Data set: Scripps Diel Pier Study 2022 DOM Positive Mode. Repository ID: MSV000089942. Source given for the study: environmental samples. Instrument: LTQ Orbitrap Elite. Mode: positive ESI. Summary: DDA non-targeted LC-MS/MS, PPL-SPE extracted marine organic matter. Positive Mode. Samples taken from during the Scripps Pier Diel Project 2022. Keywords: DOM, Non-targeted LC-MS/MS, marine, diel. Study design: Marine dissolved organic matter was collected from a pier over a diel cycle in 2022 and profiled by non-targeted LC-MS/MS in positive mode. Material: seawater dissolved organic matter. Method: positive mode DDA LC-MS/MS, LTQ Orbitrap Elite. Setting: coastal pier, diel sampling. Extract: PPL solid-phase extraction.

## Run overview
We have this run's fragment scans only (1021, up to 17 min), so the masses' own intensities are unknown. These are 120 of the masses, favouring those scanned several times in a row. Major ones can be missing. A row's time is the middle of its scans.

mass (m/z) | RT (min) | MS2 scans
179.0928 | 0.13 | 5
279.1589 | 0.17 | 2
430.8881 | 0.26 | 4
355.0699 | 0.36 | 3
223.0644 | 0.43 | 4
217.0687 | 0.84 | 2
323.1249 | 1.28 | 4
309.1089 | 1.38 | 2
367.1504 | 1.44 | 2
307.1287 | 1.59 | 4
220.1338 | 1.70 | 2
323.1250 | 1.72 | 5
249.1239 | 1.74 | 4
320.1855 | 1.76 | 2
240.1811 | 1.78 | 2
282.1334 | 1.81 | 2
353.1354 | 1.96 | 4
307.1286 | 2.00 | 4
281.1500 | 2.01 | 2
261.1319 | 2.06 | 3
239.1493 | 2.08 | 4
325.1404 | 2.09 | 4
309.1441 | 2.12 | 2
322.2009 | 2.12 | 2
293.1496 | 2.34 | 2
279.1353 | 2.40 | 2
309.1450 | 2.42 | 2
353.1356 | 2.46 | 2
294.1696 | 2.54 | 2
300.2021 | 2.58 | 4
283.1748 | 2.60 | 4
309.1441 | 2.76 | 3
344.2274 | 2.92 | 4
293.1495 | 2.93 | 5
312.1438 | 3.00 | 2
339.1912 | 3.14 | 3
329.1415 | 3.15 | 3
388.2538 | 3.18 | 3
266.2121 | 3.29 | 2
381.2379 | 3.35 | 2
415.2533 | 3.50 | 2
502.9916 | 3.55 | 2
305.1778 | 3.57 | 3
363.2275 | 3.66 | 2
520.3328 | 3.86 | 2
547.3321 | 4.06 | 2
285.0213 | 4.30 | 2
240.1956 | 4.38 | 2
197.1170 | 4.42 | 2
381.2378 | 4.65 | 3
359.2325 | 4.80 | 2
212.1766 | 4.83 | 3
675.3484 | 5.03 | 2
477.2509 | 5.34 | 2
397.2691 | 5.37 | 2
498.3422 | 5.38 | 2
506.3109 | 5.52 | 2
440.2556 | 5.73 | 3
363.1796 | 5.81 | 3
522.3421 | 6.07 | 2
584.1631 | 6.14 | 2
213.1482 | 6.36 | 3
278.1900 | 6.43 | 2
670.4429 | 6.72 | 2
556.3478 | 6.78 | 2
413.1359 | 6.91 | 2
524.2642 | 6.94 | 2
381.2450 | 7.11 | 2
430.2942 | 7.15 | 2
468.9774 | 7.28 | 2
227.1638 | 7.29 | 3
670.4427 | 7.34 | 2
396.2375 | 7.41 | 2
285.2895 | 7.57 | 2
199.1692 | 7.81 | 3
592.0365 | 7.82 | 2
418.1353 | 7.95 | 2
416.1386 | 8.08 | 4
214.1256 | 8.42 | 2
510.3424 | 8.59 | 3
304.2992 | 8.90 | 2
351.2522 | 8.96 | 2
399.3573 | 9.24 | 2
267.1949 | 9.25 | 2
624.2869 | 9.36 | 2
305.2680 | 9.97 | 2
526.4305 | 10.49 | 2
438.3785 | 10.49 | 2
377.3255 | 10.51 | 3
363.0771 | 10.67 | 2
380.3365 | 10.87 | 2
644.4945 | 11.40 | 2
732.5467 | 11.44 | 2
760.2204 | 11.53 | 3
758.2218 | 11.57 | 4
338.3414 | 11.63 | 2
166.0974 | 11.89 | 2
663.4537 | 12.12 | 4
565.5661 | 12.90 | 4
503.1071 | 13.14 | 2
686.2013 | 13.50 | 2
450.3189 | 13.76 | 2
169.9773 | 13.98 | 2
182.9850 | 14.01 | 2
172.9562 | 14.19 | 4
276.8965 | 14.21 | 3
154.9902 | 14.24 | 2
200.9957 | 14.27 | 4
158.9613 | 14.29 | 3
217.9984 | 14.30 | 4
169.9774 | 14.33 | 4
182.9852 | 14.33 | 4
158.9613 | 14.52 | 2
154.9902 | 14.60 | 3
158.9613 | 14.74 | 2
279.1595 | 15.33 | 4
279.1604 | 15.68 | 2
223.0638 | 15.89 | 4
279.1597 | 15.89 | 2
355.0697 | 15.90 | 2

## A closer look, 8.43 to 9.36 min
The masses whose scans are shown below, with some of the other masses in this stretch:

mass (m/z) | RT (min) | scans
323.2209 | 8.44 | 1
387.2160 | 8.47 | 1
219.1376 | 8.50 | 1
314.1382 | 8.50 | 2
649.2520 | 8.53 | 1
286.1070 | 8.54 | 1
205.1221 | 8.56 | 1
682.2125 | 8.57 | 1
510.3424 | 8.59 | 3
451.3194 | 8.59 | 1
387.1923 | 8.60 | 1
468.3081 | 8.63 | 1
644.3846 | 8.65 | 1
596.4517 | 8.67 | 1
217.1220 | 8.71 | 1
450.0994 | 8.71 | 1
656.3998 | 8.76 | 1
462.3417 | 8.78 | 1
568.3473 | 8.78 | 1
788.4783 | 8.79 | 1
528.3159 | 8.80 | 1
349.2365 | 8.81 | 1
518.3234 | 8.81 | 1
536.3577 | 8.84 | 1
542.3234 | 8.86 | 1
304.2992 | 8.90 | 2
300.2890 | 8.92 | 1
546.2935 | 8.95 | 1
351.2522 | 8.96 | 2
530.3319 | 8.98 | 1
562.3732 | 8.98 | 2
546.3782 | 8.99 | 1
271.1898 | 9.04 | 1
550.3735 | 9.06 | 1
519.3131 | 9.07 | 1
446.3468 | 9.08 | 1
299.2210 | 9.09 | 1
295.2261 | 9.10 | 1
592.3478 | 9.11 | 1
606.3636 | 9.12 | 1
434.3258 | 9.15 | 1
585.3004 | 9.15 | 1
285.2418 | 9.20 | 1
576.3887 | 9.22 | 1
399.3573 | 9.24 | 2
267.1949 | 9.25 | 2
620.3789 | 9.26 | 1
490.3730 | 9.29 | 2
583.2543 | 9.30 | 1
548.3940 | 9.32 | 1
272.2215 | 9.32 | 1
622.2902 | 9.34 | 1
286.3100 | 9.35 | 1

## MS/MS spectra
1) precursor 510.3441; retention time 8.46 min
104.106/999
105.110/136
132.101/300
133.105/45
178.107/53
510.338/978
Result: Likely LDGCC 18:4, CCC=CCC=CCC=CCC=CCCCCC(=O)OCC(O)COC(OCC[N+](C)(C)C)C(=O)[O-] or a close isomer (C28H47NO7, [M+H]+). Estimated probability 0.77. Class: Fatty Acyls.
Peak formulas, by exact mass:
  m/z 104.106 C5H14NO+
  m/z 132.101 C6H14NO2+
  m/z 178.107 C7H16NO4+
  m/z 510.338 C28H48NO7+ (precursor)

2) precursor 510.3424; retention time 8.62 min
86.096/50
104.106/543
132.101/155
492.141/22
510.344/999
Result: By mass alone: 132.101 C6H14NO2+, 104.106 C5H14NO+, 86.096 C5H12N+.

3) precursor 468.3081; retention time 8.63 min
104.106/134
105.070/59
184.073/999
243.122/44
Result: lysophosphatidylcholine; LPC 14:0; C22H46NO7P; [M+H]+. Branching and the place of the chain on the backbone are not determined.
Peak formulas, by exact mass:
  m/z 104.106 C5H14NO+
  m/z 105.070 C8H9+
  m/z 184.073 C5H15NO4P+

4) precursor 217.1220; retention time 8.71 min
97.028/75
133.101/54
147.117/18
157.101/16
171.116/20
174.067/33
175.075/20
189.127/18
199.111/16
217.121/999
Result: Ion formula C14H17O2+; adduct and structure open. Estimated probability 1.00.
Peak formulas, by exact mass:
  m/z 97.028 C5H5O2+
  m/z 133.101 C10H13+ loss of C4H4O2
  m/z 147.117 C11H15+ loss of C3H2O2
  m/z 157.101 C12H13+ loss of C2H4O2
  m/z 171.116 C13H15+ loss of CH2O2
  m/z 174.067 C11H10O2+•
  m/z 175.075 C11H11O2+ loss of C3H6
  m/z 189.127 C13H17O+ loss of CO
  m/z 199.111 C14H15O+ loss of H2O
  m/z 217.121 C14H17O2+ (precursor)

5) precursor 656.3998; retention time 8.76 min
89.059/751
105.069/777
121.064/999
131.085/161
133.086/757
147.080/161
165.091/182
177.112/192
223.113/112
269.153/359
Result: C34H58NO11+; most likely C34H54O11 as [M+NH4]+. No structure assigned. Estimated probability 0.95.
Ranked candidates for C34H54O11 [M+NH4]+:
  CC(c1ccccc1)c1ccc(OCCOCCOCCOCCOCCOCCOCCOCCOCCOCCO)cc1 (in silico) 8%
  CC(c1ccccc1)c1ccccc1OCCOCCOCCOCCOCCOCCOCCOCCOCCOCCO (in silico) 3%
  not listed 89%
Peak formulas, by exact mass:
  m/z 89.059 C4H9O2+
  m/z 105.069 C8H9+
  m/z 121.064 C8H9O+
  m/z 131.085 C10H11+
  m/z 133.086 C6H13O3+
  m/z 147.080 C10H11O+
  m/z 165.091 C10H13O2+
  m/z 177.112 C8H17O4+
  m/z 269.153 C18H21O2+

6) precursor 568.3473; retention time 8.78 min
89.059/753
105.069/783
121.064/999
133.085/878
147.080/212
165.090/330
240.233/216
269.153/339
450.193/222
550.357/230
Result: C30H50NO9+; most likely C30H46O9 as [M+NH4]+. No structure assigned. Estimated probability 0.84.
Ranked candidates for C30H46O9 [M+NH4]+:
  CC(c1ccccc1)c1ccc(OCCOCCOCCOCCOCCOCCOCCOCCO)cc1 (in silico) 10%
  not listed 90%
Peak formulas, by exact mass:
  m/z 89.059 C4H9O2+
  m/z 105.069 C8H9+
  m/z 121.064 C8H9O+
  m/z 133.085 C6H13O3+
  m/z 147.080 C10H11O+
  m/z 165.090 C10H13O2+
  m/z 269.153 C18H21O2+

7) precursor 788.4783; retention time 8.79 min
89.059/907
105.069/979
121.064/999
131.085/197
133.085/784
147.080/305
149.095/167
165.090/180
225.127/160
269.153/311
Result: C40H70NO14+; most likely C40H66O14 as [M+NH4]+. No structure assigned. Estimated probability 0.79.
Peak formulas, by exact mass:
  m/z 89.059 C4H9O2+
  m/z 105.069 C8H9+
  m/z 121.064 C8H9O+
  m/z 131.085 C10H11+
  m/z 133.085 C6H13O3+
  m/z 147.080 C10H11O+
  m/z 149.095 C10H13O+
  m/z 165.090 C10H13O2+
  m/z 225.127 C16H17O+
  m/z 269.153 C18H21O2+

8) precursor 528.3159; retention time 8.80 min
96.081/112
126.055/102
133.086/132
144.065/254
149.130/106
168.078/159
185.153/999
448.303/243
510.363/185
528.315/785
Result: Ion formula probably C27H46NO9+. Estimated probability 0.59.
Peak formulas, by exact mass:
  m/z 96.081 C6H10N+
  m/z 126.055 C6H8NO2+
  m/z 133.086 C6H13O3+
  m/z 144.065 C6H10NO3+
  m/z 185.153 C11H21O2+
  m/z 448.303 C26H42NO5+ loss of CH4O4
  m/z 528.315 C27H46NO9+ (precursor)

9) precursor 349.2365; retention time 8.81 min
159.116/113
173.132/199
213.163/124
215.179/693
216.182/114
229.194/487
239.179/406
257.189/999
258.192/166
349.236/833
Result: Ion formula C21H33O4+; adduct and structure open. Estimated probability 1.00.
Peak formulas, by exact mass:
  m/z 159.116 C12H15+
  m/z 173.132 C13H17+
  m/z 213.163 C16H21+
  m/z 215.179 C16H23+
  m/z 229.194 C17H25+
  m/z 239.179 C18H23+
  m/z 257.189 C18H25O+ loss of C3H8O3
  m/z 349.236 C21H33O4+ (precursor)

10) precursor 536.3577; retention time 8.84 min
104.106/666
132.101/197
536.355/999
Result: Candidate ion formulas, none certain: C30H50NO7+ 0.90. If right, neutral C30H49NO7, [M+H]+. If C30H50NO7+: peaks explained: 132.101 C6H14NO2+, 104.106 C5H14NO+.

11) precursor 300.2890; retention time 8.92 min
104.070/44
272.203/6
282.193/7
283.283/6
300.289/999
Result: C18H38NO2+; most likely C18H37NO2 as [M+H]+. No structure assigned. Estimated probability 0.72.
Peak formulas, by exact mass:
  m/z 104.070 C4H10NO2+
  m/z 300.289 C18H38NO2+ (precursor)

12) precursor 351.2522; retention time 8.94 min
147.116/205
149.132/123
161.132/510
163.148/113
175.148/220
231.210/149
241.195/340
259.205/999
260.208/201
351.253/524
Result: Likely the lipid MG 18:4 (C21H34O4, [M+H]+). Estimated probability 0.73.
Peak formulas, by exact mass:
  m/z 147.116 C11H15+
  m/z 149.132 C11H17+
  m/z 161.132 C12H17+
  m/z 163.148 C12H19+
  m/z 175.148 C13H19+
  m/z 231.210 C17H27+
  m/z 241.195 C18H25+
  m/z 259.205 C18H27O+ loss of C3H8O3
  m/z 351.253 C21H35O4+ (precursor)

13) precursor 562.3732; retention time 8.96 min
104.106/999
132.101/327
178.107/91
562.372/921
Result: [M+H]+ of C32H51NO7; a weak lead is LDGCC 22:6, CCC=CCC=CCC=CCC=CCC=CCC=CCCC(=O)OCC(O)COC(OCC[N+](C)(C)C)C(=O)[O-] or something close to it. Estimated probability 0.65.
Peak formulas, by exact mass:
  m/z 104.106 C5H14NO+
  m/z 132.101 C6H14NO2+
  m/z 178.107 C7H16NO4+
  m/z 562.372 C32H52NO7+ (precursor)

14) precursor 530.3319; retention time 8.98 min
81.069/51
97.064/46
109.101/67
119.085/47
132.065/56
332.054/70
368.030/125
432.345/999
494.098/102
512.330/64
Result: By mass alone: 132.065 C5H10NO3+, 109.101 C8H13+, 81.069 C6H9+.

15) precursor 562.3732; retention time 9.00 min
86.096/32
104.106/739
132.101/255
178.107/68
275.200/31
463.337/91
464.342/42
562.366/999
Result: By mass alone: 132.101 C6H14NO2+, 104.106 C5H14NO+.

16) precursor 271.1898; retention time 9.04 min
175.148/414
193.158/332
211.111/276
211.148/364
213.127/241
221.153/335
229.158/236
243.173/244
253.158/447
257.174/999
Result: Ion formula probably C15H27O4+. This spectrum alone may not be enough to confirm it. Estimated probability 0.62.
Peak formulas, by exact mass:
  m/z 175.148 C13H19+
  m/z 193.158 C13H21O+ loss of C2H6O3
  m/z 221.153 C14H21O2+
  m/z 257.174 C14H25O4+ loss of CH2

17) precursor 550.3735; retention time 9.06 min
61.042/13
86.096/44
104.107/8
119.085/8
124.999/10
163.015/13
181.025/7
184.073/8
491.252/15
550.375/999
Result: By mass alone: 119.085 C9H11+, 104.107 C5H14NO+, 86.096 C5H12N+.

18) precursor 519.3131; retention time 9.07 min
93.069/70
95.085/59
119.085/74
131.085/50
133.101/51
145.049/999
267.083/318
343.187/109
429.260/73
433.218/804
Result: By mass alone: 145.049 C6H9O4+, 133.101 C10H13+, 131.085 C10H11+, 119.085 C9H11+, 95.085 C7H11+, 93.069 C7H9+.

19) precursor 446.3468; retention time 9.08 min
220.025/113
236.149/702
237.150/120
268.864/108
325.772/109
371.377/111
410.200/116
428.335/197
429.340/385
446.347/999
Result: Ion formula probably C24H48NO6+.

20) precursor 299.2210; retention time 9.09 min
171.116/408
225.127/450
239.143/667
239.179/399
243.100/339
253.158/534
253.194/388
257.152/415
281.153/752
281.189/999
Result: Unknown.

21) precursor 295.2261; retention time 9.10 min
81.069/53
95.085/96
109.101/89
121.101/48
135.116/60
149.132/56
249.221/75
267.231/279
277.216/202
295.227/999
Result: C18H31O3+; most likely C18H30O3 as [M+H]+. No structure assigned. Estimated probability 0.81.
Ranked candidates for C18H30O3 [M+H]+:
  13-(3-oxocyclopenten-1-yl)tridecanoic acid, O=C(O)CCCCCCCCCCCCC1=CC(=O)CC1 8%
  CCCCCC1=C(CCCCCCCC(=O)O)CCC1=O (in silico) 4%
  8-((1R,5S)-2-oxo-5-pentylcyclopent-3-en-1-yl)octanoic acid, CCCCCC1C=CC(=O)C1CCCCCCCC(=O)O 4%
  not listed 84%
Peak formulas, by exact mass:
  m/z 81.069 C6H9+
  m/z 95.085 C7H11+
  m/z 109.101 C8H13+
  m/z 121.101 C9H13+
  m/z 135.116 C10H15+
  m/z 149.132 C11H17+
  m/z 249.221 C17H29O+ loss of CH2O2
  m/z 267.231 C17H31O2+ loss of CO
  m/z 277.216 C18H29O2+ loss of H2O
  m/z 295.227 C18H31O3+ (precursor)

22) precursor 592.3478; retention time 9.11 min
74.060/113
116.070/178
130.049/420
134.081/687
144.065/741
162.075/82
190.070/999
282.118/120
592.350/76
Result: Candidate ion formulas, none certain: C32H50NO9+ 0.80. If C32H50NO9+: peaks explained: 282.118 C10H20NO8+, 190.070 C7H12NO5+, 162.075 C6H12NO4+.

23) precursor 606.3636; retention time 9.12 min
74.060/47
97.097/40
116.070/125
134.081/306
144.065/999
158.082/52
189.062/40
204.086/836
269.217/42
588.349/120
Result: Candidate ion formulas, none certain: C33H52NO9+ 0.89. If right, neutral C33H51NO9, [M+H]+. If C33H52NO9+: peaks explained: 588.349 C33H50NO8+, 204.086 C8H14NO5+, 144.065 C6H10NO3+, 134.081 C5H12NO3+, 116.070 C5H10NO2+, 74.060 C3H8NO+.

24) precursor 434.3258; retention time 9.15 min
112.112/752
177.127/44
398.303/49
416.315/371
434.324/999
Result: Ion formula C26H44NO4+; adduct and structure open. Estimated probability 1.00. Class: Steroids and steroid derivatives.
Peak formulas, by exact mass:
  m/z 112.112 C7H14N+
  m/z 177.127 C12H17O+
  m/z 398.303 C26H40NO2+ loss of 2 H2O
  m/z 416.315 C26H42NO3+ loss of H2O
  m/z 434.324 C26H44NO4+ (precursor)

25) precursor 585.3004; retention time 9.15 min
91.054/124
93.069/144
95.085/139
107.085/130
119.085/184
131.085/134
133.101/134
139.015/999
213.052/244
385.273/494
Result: By mass alone: 133.101 C10H13+, 131.085 C10H11+, 119.085 C9H11+, 107.085 C8H11+, 95.085 C7H11+, 93.069 C7H9+, 91.054 C7H7+.

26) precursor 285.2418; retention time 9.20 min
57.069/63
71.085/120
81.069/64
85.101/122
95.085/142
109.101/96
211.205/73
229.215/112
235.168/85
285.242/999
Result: Ion formula C17H33O3+; adduct and structure open. Estimated probability 1.00.
Peak formulas, by exact mass:
  m/z 57.069 C4H9+
  m/z 71.085 C5H11+
  m/z 81.069 C6H9+
  m/z 85.101 C6H13+
  m/z 95.085 C7H11+
  m/z 109.101 C8H13+
  m/z 211.205 C14H27O+ loss of C3H6O2
  m/z 229.215 C14H29O2+ loss of C3H4O
  m/z 285.242 C17H33O3+ (precursor)

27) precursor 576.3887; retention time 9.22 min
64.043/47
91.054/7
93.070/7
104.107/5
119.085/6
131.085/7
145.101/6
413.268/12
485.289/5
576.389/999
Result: Ion formula probably C33H54NO7+. A better scan would help confirm this. Estimated probability 0.80.
Peak formulas, by exact mass:
  m/z 91.054 C7H7+
  m/z 93.070 C7H9+
  m/z 104.107 C5H14NO+
  m/z 119.085 C9H11+
  m/z 131.085 C10H11+
  m/z 145.101 C11H13+
  m/z 413.268 C26H37O4+
  m/z 576.389 C33H54NO7+ (precursor)

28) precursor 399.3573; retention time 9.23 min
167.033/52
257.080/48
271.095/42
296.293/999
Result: Likely pendecamaine, CCCCCCCCCCCCCCCC(=O)NCCC[N+](C)(C)CC(=O)[O-] or a close isomer (C23H46N2O3, [M+H]+). Estimated probability 0.78. Class: Carboxylic acids and derivatives.
Peak formulas, by exact mass:
  m/z 296.293 C19H38NO+

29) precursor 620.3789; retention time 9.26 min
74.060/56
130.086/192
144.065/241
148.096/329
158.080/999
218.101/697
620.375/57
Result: Candidate ion formulas, none certain: C34H54NO9+ 0.68. If C34H54NO9+: assigned ions: 218.101 C9H16NO5+, 158.080 C7H12NO3+.

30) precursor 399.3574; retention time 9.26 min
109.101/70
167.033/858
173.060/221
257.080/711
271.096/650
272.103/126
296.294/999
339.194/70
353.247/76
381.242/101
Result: [M+H]+ of C23H46N2O3; a weak lead is pendecamaine, CCCCCCCCCCCCCCCC(=O)NCCC[N+](C)(C)CC(=O)[O-] or something close to it.

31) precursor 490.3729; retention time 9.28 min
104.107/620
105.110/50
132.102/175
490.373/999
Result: Likely LDGCC 16:0, CCCCCCCCCCCCCCCC(=O)OCC(O)COC(OCC[N+](C)(C)C)C(=O)[O-] or a close isomer (C26H51NO7, [M+H]+). Estimated probability 0.84.
Peak formulas, by exact mass:
  m/z 104.107 C5H14NO+
  m/z 132.102 C6H14NO2+
  m/z 490.373 C26H52NO7+ (precursor)

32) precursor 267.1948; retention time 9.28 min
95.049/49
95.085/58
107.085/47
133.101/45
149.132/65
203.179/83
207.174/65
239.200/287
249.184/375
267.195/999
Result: Ion formula C16H27O3+; adduct and structure open. Estimated probability 1.00.
Peak formulas, by exact mass:
  m/z 95.049 C6H7O+
  m/z 95.085 C7H11+
  m/z 107.085 C8H11+
  m/z 133.101 C10H13+
  m/z 149.132 C11H17+
  m/z 203.179 C15H23+ loss of CH2O2 + H2O
  m/z 207.174 C14H23O+ loss of C2H4O2
  m/z 239.200 C15H27O2+ loss of CO
  m/z 249.184 C16H25O2+ loss of H2O
  m/z 267.195 C16H27O3+ (precursor)

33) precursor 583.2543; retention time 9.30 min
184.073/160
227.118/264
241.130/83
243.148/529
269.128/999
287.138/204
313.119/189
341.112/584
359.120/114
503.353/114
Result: C33H35N4O6+; most likely C33H34N4O6 as [M+H]+. No structure assigned. Estimated probability 0.92. Class: Tetrapyrroles and derivatives.
Peak formulas, by exact mass:
  m/z 227.118 C14H15N2O+
  m/z 243.148 C15H19N2O+
  m/z 269.128 C16H17N2O2+
  m/z 287.138 C16H19N2O3+
  m/z 313.119 C20H15N3O+•
  m/z 341.112 C18H17N2O5+

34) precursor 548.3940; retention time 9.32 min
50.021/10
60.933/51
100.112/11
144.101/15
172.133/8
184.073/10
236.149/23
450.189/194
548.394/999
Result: Fragments are those of a lyso-DGTS or lyso-DGTA betaine lipid. Mass fits LDGTS 22:5, C32H53NO6, as [M+H]+.
Peak formulas, by exact mass:
  m/z 100.112 C6H14N+
  m/z 144.101 C7H14NO2+
  m/z 172.133 C9H18NO2+
  m/z 236.149 C10H22NO5+
  m/z 548.394 C32H54NO6+ (precursor)

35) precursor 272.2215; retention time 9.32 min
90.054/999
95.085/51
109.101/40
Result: Likely 2-(dodecanoylamino)propanoic acid, CCCCCCCCCCCC(=O)NC(C)C(=O)O or a close isomer (C15H29NO3, [M+H]+). Estimated probability 0.83. Class: Carboxylic acids and derivatives.
Ranked candidates for C15H29NO3 [M+H]+:
  2-(dodecanoylamino)propanoic acid, CCCCCCCCCCCC(=O)NC(C)C(=O)O 41%
  N-Dodecanoyl-N-methylglycine, CCCCCCCCCCCC(=O)N(C)CC(=O)O 17%
  not listed 42%
Peak formulas, by exact mass:
  m/z 90.054 C3H8NO2+
  m/z 95.085 C7H11+
  m/z 109.101 C8H13+

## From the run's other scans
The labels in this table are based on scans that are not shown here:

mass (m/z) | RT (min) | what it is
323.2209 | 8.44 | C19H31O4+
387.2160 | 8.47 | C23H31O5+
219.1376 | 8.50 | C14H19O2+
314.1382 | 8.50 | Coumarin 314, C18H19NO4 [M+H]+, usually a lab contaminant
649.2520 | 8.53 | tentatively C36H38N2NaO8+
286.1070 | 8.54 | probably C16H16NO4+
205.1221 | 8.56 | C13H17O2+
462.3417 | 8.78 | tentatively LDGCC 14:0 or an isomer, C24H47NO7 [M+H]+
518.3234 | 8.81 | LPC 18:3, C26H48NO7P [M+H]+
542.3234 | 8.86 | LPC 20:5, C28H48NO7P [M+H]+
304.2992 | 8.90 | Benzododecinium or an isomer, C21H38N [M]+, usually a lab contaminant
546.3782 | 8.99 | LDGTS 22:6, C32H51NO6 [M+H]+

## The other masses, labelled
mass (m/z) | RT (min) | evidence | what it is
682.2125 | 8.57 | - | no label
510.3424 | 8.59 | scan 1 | likely LDGCC 18:4 or an isomer, C28H47NO7 [M+H]+
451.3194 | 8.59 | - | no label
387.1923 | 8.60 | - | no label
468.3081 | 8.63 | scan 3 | LPC 14:0, C22H46NO7P [M+H]+
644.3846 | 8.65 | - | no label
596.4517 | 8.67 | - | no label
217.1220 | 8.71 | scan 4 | C14H17O2+
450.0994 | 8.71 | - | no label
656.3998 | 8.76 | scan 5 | probably C34H54O11 [M+NH4]+
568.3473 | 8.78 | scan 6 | probably C30H46O9 [M+NH4]+
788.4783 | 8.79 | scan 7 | probably C40H66O14 [M+NH4]+
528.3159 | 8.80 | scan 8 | tentatively C27H46NO9+
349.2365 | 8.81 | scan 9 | C21H33O4+
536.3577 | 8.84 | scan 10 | no label
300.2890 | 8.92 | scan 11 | probably C18H37NO2 [M+H]+
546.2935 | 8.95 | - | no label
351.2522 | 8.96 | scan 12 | likely MG 18:4, C21H34O4 [M+H]+
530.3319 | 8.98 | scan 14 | no label
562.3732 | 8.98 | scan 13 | tentatively LDGCC 22:6 or an isomer, C32H51NO7 [M+H]+
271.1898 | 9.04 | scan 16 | tentatively C15H27O4+
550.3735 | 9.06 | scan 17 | no label
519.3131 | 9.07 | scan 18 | no label
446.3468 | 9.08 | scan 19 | tentatively C24H48NO6+
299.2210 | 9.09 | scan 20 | no label
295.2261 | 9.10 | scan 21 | probably C18H30O3 [M+H]+
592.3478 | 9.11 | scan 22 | no label
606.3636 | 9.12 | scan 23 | no label
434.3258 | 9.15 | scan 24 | C26H44NO4+
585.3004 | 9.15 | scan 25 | no label
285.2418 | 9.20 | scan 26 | C17H33O3+
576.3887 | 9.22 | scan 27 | tentatively C33H54NO7+
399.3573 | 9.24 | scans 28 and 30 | likely pendecamaine or an isomer, C23H46N2O3 [M+H]+, usually a lab contaminant
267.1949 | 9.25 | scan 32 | C16H27O3+
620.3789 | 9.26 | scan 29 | no label
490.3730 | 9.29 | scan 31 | likely LDGCC 16:0 or an isomer, C26H51NO7 [M+H]+
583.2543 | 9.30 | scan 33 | probably C33H34N4O6 [M+H]+
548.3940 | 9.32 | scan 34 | LDGTS 22:5, C32H53NO6 [M+H]+
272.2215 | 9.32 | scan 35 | likely 2-(dodecanoylamino)propanoic acid or an isomer, C15H29NO3 [M+H]+
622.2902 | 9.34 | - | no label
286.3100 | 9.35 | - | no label